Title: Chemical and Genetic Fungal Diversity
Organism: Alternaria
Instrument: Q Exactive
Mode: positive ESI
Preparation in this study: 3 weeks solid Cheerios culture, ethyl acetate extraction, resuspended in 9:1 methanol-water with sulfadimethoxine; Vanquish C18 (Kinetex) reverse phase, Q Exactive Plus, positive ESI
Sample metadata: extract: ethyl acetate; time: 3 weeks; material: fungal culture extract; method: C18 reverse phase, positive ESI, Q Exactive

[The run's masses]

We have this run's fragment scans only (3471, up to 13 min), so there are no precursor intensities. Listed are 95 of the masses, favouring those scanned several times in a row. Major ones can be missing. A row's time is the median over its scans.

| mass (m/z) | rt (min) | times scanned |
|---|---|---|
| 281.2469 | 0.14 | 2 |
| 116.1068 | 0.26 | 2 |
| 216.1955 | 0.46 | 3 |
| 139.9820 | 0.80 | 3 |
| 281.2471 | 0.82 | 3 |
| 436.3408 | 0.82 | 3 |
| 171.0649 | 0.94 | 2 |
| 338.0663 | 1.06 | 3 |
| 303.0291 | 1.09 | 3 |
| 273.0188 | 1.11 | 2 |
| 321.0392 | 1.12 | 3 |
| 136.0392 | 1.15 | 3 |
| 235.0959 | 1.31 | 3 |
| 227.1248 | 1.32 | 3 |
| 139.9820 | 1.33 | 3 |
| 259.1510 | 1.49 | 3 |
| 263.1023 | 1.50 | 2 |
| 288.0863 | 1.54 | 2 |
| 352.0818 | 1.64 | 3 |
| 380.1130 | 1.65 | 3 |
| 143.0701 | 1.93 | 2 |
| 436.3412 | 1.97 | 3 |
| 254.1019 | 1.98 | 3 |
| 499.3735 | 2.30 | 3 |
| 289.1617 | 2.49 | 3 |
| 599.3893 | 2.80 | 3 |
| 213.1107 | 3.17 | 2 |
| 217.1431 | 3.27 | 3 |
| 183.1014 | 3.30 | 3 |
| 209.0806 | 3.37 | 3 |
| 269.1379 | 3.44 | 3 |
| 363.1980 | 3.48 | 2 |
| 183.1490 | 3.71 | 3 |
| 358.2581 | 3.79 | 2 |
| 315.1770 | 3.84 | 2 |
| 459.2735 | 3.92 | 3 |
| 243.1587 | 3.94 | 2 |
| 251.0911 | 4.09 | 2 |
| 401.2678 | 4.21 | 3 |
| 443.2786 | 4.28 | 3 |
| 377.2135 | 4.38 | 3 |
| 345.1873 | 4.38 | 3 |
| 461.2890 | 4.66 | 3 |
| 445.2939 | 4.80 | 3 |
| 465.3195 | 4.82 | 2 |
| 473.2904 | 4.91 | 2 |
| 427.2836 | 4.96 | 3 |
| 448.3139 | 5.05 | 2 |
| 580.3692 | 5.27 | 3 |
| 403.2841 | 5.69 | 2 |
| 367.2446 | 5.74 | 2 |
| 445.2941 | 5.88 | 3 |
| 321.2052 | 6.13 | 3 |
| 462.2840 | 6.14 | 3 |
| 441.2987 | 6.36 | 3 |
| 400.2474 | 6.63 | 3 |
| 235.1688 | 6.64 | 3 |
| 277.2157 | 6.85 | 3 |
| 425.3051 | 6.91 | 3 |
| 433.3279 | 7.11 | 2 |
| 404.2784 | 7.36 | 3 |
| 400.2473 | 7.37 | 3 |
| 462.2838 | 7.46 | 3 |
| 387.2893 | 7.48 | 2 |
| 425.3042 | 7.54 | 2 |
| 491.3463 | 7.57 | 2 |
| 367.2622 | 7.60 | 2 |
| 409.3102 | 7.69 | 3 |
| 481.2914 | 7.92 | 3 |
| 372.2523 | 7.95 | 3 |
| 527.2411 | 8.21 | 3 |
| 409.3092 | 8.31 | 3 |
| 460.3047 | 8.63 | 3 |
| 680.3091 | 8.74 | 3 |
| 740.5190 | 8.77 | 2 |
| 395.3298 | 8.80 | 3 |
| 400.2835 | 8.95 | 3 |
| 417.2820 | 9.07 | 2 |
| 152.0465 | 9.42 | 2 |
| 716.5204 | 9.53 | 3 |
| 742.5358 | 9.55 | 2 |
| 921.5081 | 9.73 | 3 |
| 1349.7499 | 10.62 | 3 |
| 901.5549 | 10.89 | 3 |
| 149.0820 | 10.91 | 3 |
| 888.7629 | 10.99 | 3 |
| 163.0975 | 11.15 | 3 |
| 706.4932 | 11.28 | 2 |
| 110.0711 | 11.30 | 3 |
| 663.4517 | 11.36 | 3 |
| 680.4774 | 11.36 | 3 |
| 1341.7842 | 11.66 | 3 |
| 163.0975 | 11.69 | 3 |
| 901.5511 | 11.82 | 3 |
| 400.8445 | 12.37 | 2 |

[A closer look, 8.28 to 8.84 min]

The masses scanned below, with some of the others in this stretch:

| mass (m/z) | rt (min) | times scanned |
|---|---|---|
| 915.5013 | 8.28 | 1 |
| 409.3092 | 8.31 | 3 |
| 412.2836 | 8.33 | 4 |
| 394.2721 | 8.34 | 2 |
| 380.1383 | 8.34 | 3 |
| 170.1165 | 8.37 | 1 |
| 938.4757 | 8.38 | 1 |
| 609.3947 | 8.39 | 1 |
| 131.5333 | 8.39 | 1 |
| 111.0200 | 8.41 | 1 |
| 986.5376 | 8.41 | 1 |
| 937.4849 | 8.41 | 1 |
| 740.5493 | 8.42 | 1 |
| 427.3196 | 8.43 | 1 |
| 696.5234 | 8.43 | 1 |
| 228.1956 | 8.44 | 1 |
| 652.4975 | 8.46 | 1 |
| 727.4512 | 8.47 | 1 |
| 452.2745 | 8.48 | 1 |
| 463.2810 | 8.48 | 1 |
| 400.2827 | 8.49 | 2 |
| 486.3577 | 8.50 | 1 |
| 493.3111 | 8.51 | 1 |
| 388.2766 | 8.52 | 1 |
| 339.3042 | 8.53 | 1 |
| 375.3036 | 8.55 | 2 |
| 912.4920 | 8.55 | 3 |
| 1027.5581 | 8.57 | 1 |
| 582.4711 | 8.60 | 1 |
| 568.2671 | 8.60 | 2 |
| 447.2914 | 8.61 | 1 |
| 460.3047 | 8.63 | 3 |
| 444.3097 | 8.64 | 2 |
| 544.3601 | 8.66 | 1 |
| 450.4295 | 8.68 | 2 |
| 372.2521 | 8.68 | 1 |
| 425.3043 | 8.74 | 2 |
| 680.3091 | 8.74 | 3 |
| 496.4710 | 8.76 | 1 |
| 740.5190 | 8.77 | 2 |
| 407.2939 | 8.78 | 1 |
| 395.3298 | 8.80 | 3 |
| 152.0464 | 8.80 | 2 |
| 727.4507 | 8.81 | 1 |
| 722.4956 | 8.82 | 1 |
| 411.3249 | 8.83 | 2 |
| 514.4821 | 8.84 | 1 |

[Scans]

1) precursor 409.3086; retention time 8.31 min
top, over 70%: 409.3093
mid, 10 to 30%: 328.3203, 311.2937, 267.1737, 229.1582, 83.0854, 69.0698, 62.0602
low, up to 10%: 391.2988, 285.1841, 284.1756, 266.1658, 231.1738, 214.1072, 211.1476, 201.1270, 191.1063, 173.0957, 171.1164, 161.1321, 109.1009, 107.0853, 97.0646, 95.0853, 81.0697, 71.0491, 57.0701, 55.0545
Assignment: Ion formula C28H41O2+; adduct and structure open. Confidence 0.94.
Peaks: 55.0545: C4H7+; 57.0701: C4H9+; 69.0698: C5H9+; 71.0491: C4H7O+; 81.0697: C6H9+; 83.0854: C6H11+; 95.0853: C7H11+; 97.0646: C6H9O+; 107.0853: C8H11+; 109.1009: C8H13+; 161.1321: C12H17+; 171.1164: C13H15+; 173.0957: C12H13O+; 191.1063: C12H15O2+; 201.1270: C14H17O+; 211.1476: C16H19+ loss of C12H22O2; 229.1582: C16H21O+ loss of C12H20O; 231.1738: C16H23O+ loss of C12H18O; 266.1658: C19H22O+•; 267.1737: C19H23O+ loss of C9H18O; 284.1756: C19H24O2+•; 285.1841: C19H25O2+ loss of C9H16; 391.2988: C28H39O+ loss of H2O; 409.3093: C28H41O2+ (precursor)

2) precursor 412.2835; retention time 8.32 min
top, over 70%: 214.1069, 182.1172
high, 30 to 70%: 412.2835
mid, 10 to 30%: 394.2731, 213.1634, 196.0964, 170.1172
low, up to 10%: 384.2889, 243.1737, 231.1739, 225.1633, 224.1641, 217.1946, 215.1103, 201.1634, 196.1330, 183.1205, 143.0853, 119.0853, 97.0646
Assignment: Ion formula C26H38NO3+; adduct and structure open. Confidence 0.99. Class: Prenol lipids.
Peaks: 97.0646: C6H9O+; 119.0853: C9H11+; 143.0853: C11H11+; 170.1172: C9H16NO2+; 182.1172: C10H16NO2+; 196.0964: C10H14NO3+; 196.1330: C11H18NO2+; 201.1634: C15H21+; 213.1634: C16H21+ loss of C10H17NO3; 217.1946: C16H25+ loss of C10H13NO3; 224.1641: C13H22NO2+ loss of C13H16O; 225.1633: C17H21+ loss of C9H17NO3; 231.1739: C16H23O+ loss of C10H15NO2; 243.1737: C17H23O+ loss of C9H15NO2; 384.2889: C25H38NO2+ loss of CO; 394.2731: C26H36NO2+ loss of H2O; 412.2835: C26H38NO3+ (precursor)

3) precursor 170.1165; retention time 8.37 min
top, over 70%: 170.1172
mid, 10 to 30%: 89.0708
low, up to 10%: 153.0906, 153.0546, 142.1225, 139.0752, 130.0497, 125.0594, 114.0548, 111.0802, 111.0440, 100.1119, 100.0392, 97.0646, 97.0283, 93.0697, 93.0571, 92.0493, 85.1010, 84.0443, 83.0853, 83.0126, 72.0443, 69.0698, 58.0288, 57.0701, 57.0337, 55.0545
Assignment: Likely formula C9H15NO2 ([M+H]+, ion C9H16NO2+). Confidence 0.90.
Peaks: 55.0545: C4H7+ loss of C5H9NO2; 57.0337: C3H5O+ loss of C6H11NO; 57.0701: C4H9+ loss of C5H7NO2; 58.0288: C2H4NO+ loss of C7H12O; 69.0698: C5H9+ loss of C4H7NO2; 72.0443: C3H6NO+ loss of C6H10O; 83.0126: C4H3O2+ loss of C5H13N; 83.0853: C6H11+ loss of C3H5NO2; 84.0443: C4H6NO+ loss of C5H10O; 85.1010: C6H13+ loss of C3H3NO2; 92.0493: C6H6N+; 93.0697: C7H9+ loss of C2H7NO2; 97.0283: C5H5O2+ loss of C4H11N; 97.0646: C6H9O+ loss of C3H7NO; 100.0392: C4H6NO2+ loss of C5H10; 100.1119: C6H14N+ loss of C3H2O2; 111.0440: C6H7O2+ loss of C3H9N; 111.0802: C7H11O+ loss of C2H5NO; 114.0548: C5H8NO2+ loss of C4H8; 125.0594: C7H9O2+ loss of C2H7N; 139.0752: C8H11O2+ loss of CH5N; 142.1225: C8H16NO+ loss of CO; 153.0906: C9H13O2+ loss of NH3; 170.1172: C9H16NO2+ (precursor)

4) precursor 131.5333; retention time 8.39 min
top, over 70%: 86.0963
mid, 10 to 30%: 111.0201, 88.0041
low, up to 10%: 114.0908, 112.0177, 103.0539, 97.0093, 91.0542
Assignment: Not annotated.

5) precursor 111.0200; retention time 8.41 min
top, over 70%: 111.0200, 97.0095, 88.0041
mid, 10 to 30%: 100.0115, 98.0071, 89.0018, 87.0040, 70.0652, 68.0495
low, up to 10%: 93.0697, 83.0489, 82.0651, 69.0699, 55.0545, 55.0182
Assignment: Not annotated.

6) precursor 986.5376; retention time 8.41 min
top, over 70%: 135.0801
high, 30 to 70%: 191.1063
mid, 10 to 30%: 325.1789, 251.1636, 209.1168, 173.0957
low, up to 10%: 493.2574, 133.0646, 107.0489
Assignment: Likely formula C60H72O11 ([M+NH4]+, ion C60H76NO11+). Confidence 0.74.
Peaks: 107.0489: C7H7O+; 133.0646: C9H9O+; 135.0801: C9H11O+; 173.0957: C12H13O+; 191.1063: C12H15O2+; 209.1168: C12H17O3+; 251.1636: C15H23O3+; 325.1789: C21H25O3+; 493.2574: C30H37O6+
Candidates for C60H72O11 [M+NH4]+, with the chance of each: 0.13 CC(C)OCC(O)COc1ccc(C(C)(C)c2ccc(OCC(O)COc3ccc(C(C)(C)c4ccc(OCC(O)COc5ccc(C(C)(C)c6ccc(OCC7CO7)cc6)cc5)cc4)cc3)cc2)cc1 (in silico); 0.87 none of these

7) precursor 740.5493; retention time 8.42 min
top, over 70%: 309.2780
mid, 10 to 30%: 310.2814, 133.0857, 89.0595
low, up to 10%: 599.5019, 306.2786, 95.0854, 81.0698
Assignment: Likely formula C38H74O12 ([M+NH4]+, ion C38H78NO12+). This scan alone may not settle the call. Confidence 0.87.
Peaks: 81.0698: C6H9+; 89.0595: C4H9O2+; 95.0854: C7H11+; 133.0857: C6H13O3+; 306.2786: C20H36NO+; 309.2780: C20H37O2+
Candidates for C38H74O12 [M+NH4]+, with the chance of each: 0.18 CCCCCCCCC=CCCCCCCCC(=O)OCCOCCOCCOCCOCCOCCOCCOCCOCCOCCO (in silico); 0.82 none of these

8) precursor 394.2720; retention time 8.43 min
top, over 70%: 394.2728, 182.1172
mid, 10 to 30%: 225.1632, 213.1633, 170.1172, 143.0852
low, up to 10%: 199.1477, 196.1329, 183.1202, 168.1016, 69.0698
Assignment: Tentative composition C26H36NO2+. Confidence 0.64.
Peaks: 69.0698: C5H9+; 143.0852: C11H11+; 168.1016: C9H14NO2+; 170.1172: C9H16NO2+; 182.1172: C10H16NO2+; 196.1329: C11H18NO2+ loss of C15H18; 199.1477: C15H19+ loss of C11H17NO2; 213.1633: C16H21+ loss of C10H15NO2; 225.1632: C17H21+ loss of C9H15NO2; 394.2728: C26H36NO2+ (precursor)

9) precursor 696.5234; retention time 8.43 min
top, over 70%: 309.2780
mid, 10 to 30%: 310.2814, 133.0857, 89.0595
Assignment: [M+NH4]+ of C36H70O11; a weak lead is CCCCCCCCC=CCCCCCCCC(=O)OCCOCCOCCOCCOCCOCCOCCOCCOCCO or something close to it. Confidence 0.65. Class: Fatty Acyls.
Peaks: 89.0595: C4H9O2+; 133.0857: C6H13O3+; 309.2780: C20H37O2+

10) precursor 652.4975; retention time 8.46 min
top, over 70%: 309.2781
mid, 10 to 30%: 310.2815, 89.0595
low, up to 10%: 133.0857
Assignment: [M+NH4]+ of C34H66O10; a weak lead is CCCCCCCCC=CCCCCCCCC(=O)OCCOCCOCCOCCOCCOCCOCCOCCO or something close to it. Confidence 0.59. Class: Fatty Acyls.
Peaks: 309.2781: C20H37O2+

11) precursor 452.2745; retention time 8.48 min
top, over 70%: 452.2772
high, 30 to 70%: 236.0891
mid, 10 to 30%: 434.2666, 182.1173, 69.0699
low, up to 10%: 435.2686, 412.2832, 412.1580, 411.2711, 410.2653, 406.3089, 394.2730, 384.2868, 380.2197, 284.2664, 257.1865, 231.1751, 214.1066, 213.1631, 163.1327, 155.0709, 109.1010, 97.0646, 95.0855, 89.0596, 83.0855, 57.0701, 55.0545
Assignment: [M+Na]+ of C26H39NO4; a weak lead is Antibiotic PF 1052, CCC(C)C1C(=O)C(=C(O)C2C3C(C)CC(C)CC3C=CC2C2(C)OC2C)C(=O)N1C or something close to it. This scan alone may not settle the call. Confidence 0.52.
Peaks: 55.0545: C4H7+; 57.0701: C4H9+; 69.0699: C5H9+; 83.0855: C6H11+; 95.0855: C7H11+; 97.0646: C6H9O+; 109.1010: C8H13+; 155.0709: C8H11O3+; 163.1327: C8H19O3+; 182.1173: C10H16NO2+; 213.1631: C16H21+; 214.1066: C10H16NO4+; 236.0891: C10H15NNaO4+; 257.1865: C16H26NaO+ loss of C10H13NO3; 380.2197: C22H31NNaO3+ loss of C4H8O; 394.2730: C26H36NO2+; 410.2653: C24H37NNaO3+ loss of C2H2O; 412.2832: C26H38NO3+ loss of HNaO; 434.2666: C26H37NNaO3+ loss of H2O; 452.2772: C26H39NNaO4+ (precursor)

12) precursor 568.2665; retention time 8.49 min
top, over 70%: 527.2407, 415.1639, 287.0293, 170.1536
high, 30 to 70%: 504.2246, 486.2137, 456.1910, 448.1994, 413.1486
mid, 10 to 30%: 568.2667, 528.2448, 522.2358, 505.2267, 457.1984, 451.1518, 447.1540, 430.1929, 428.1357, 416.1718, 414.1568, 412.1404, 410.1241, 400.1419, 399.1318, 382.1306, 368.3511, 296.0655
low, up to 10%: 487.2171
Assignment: Fragments with one fitting formula: 170.1536 C10H20NO+.

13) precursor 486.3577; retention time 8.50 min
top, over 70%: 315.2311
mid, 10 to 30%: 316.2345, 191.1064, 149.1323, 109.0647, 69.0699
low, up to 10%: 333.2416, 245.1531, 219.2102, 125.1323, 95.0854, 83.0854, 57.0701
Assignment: Tentative composition C30H48NO4+. This ion alone may not settle the call. Confidence 0.51.
Peaks: 57.0701: C4H9+; 69.0699: C5H9+; 83.0854: C6H11+; 95.0854: C7H11+; 109.0647: C7H9O+; 125.1323: C9H17+; 149.1323: C11H17+; 191.1064: C12H15O2+; 219.2102: C16H27+; 245.1531: C16H21O2+; 315.2311: C21H31O2+ loss of C9H17NO2; 333.2416: C21H33O3+ loss of C9H15NO

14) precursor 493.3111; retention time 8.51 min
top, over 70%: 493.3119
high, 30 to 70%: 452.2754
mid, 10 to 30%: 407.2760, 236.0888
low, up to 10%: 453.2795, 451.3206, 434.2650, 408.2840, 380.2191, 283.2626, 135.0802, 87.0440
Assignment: Fragments with one fitting formula: 135.0802 C9H11O+, 87.0440 C4H7O2+.

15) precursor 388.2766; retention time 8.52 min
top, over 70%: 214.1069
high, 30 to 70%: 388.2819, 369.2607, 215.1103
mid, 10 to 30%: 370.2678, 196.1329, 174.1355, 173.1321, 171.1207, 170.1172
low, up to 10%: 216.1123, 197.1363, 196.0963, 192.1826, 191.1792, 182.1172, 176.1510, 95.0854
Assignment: Fragments with one fitting formula: 173.1321 C13H17+, 170.1172 C9H16NO2+, 95.0854 C7H11+.

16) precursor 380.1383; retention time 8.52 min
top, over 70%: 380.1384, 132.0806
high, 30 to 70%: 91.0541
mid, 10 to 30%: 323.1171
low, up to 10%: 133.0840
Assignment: Likely Benzomalvin B, CN1C(=O)c2ccccc2-n2c(nc3ccccc3c2=O)C1=Cc1ccccc1 (C24H17N3O2, [M+H]+). Confidence 0.73. Class: Pyrimidodiazepines.
Peaks: 91.0541: C7H7+ benzyl/tropylium; 132.0806: C9H10N+; 323.1171: C22H15N2O+ loss of C2H3NO; 380.1384: C24H18N3O2+ (precursor)
Candidates for C24H17N3O2 [M+H]+, with the chance of each: 0.73 Benzomalvin B, CN1C(=O)c2ccccc2-n2c(nc3ccccc3c2=O)C1=Cc1ccccc1; 0.27 none of these

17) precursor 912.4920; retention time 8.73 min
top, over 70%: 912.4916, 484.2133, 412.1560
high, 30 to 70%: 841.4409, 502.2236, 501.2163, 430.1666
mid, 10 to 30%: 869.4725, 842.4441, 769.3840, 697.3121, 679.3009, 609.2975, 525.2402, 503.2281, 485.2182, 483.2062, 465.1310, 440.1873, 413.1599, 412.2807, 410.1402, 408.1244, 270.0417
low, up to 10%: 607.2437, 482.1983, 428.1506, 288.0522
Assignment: Unassigned.

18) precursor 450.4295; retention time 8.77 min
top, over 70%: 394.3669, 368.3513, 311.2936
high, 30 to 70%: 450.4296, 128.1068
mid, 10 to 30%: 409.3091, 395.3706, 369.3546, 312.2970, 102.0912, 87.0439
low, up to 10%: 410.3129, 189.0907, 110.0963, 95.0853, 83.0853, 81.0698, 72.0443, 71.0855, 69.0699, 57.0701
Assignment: Ion formula C29H56NO2+; adduct and structure open. This scan alone may not settle the call. Confidence 0.92.
Peaks: 57.0701: C4H9+; 69.0699: C5H9+; 71.0855: C5H11+; 72.0443: C3H6NO+; 81.0698: C6H9+; 83.0853: C6H11+; 87.0439: C4H7O2+; 95.0853: C7H11+; 102.0912: C5H12NO+; 110.0963: C7H12N+; 128.1068: C7H14NO+; 311.2936: C20H39O2+ loss of C9H17N; 368.3513: C23H46NO2+ loss of C6H10; 394.3669: C25H48NO2+ loss of C4H8; 450.4296: C29H56NO2+ (precursor)

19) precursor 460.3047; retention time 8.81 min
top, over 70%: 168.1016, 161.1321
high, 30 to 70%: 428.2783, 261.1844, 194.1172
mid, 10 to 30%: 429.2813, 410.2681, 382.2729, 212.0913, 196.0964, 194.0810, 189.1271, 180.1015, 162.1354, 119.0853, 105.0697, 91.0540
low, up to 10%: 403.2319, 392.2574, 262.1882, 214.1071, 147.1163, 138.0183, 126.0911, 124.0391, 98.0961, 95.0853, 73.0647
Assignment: Likely formula C27H41NO5 ([M+H]+, ion C27H42NO5+). Confidence 0.88.
Peaks: 73.0647: C4H9O+; 91.0540: C7H7+; 95.0853: C7H11+; 98.0961: C6H12N+; 105.0697: C8H9+; 119.0853: C9H11+; 124.0391: C6H6NO2+; 126.0911: C7H12NO+; 138.0183: C6H4NO3+; 147.1163: C11H15+; 161.1321: C12H17+; 168.1016: C9H14NO2+; 180.1015: C10H14NO2+; 189.1271: C13H17O+; 194.0810: C10H12NO3+; 194.1172: C11H16NO2+; 196.0964: C10H14NO3+; 212.0913: C10H14NO4+; 214.1071: C10H16NO4+; 261.1844: C17H25O2+ loss of C10H17NO3; 382.2729: C25H36NO2+ loss of C2H6O3; 392.2574: C26H34NO2+; 410.2681: C26H36NO3+; 428.2783: C26H38NO4+ loss of CH4O

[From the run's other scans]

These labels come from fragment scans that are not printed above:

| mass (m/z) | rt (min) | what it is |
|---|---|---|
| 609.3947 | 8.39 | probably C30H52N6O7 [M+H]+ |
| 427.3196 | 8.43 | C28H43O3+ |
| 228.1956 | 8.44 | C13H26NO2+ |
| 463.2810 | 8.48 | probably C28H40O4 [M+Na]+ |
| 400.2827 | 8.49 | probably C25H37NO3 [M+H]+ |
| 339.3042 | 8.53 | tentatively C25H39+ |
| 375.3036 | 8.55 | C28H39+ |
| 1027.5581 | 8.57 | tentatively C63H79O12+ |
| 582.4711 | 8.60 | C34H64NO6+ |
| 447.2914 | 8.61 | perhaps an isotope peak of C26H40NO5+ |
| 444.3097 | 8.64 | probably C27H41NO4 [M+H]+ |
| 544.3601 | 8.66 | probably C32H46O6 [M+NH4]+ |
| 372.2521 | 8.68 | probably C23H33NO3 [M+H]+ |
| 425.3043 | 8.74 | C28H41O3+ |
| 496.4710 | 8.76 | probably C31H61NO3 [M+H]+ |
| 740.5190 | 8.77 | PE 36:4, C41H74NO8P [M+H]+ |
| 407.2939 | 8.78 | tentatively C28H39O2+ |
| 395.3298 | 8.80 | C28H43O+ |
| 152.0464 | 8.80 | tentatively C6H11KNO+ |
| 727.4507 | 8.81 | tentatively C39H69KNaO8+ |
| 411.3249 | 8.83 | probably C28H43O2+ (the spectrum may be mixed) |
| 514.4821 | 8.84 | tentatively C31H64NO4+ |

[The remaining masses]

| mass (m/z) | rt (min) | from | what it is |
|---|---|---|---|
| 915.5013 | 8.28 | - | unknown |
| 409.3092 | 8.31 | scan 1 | C28H41O2+ |
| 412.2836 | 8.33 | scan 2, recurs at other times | C26H38NO3+ (perhaps background, or a peak's tail) |
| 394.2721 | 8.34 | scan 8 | tentatively C26H36NO2+ |
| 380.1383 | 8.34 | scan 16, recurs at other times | likely Benzomalvin B, C24H17N3O2 [M+H]+ (perhaps background, or a peak's tail) |
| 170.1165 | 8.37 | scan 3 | probably C9H15NO2 [M+H]+ |
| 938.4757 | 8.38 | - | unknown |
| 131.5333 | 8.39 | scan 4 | unknown |
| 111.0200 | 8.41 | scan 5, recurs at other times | unknown (perhaps background, or a peak's tail) |
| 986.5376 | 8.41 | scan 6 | probably C60H72O11 [M+NH4]+ |
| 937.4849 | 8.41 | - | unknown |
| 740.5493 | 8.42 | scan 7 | probably C38H74O12 [M+NH4]+ |
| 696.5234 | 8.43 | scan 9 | tentatively CCCCCCCCC=CCCCCCCCC(=O)OCCOCCOCCOCCOCCOCCOCCOCCOCCO or an isomer, C36H70O11 [M+NH4]+, usually a lab contaminant |
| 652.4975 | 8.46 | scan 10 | tentatively CCCCCCCCC=CCCCCCCCC(=O)OCCOCCOCCOCCOCCOCCOCCOCCO or an isomer, C34H66O10 [M+NH4]+, usually a lab contaminant |
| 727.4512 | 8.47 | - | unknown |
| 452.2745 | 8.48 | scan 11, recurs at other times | tentatively Antibiotic PF 1052 or an isomer, C26H39NO4 [M+Na]+ (perhaps background, or a peak's tail) |
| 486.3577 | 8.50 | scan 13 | tentatively C30H48NO4+ |
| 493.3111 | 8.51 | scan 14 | unknown |
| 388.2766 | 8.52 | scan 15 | unknown |
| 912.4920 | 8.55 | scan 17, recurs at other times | unknown (perhaps background, or a peak's tail) |
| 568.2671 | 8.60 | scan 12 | unknown |
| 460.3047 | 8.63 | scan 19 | probably C27H41NO5 [M+H]+ |
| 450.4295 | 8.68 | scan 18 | probably C29H56NO2+ |
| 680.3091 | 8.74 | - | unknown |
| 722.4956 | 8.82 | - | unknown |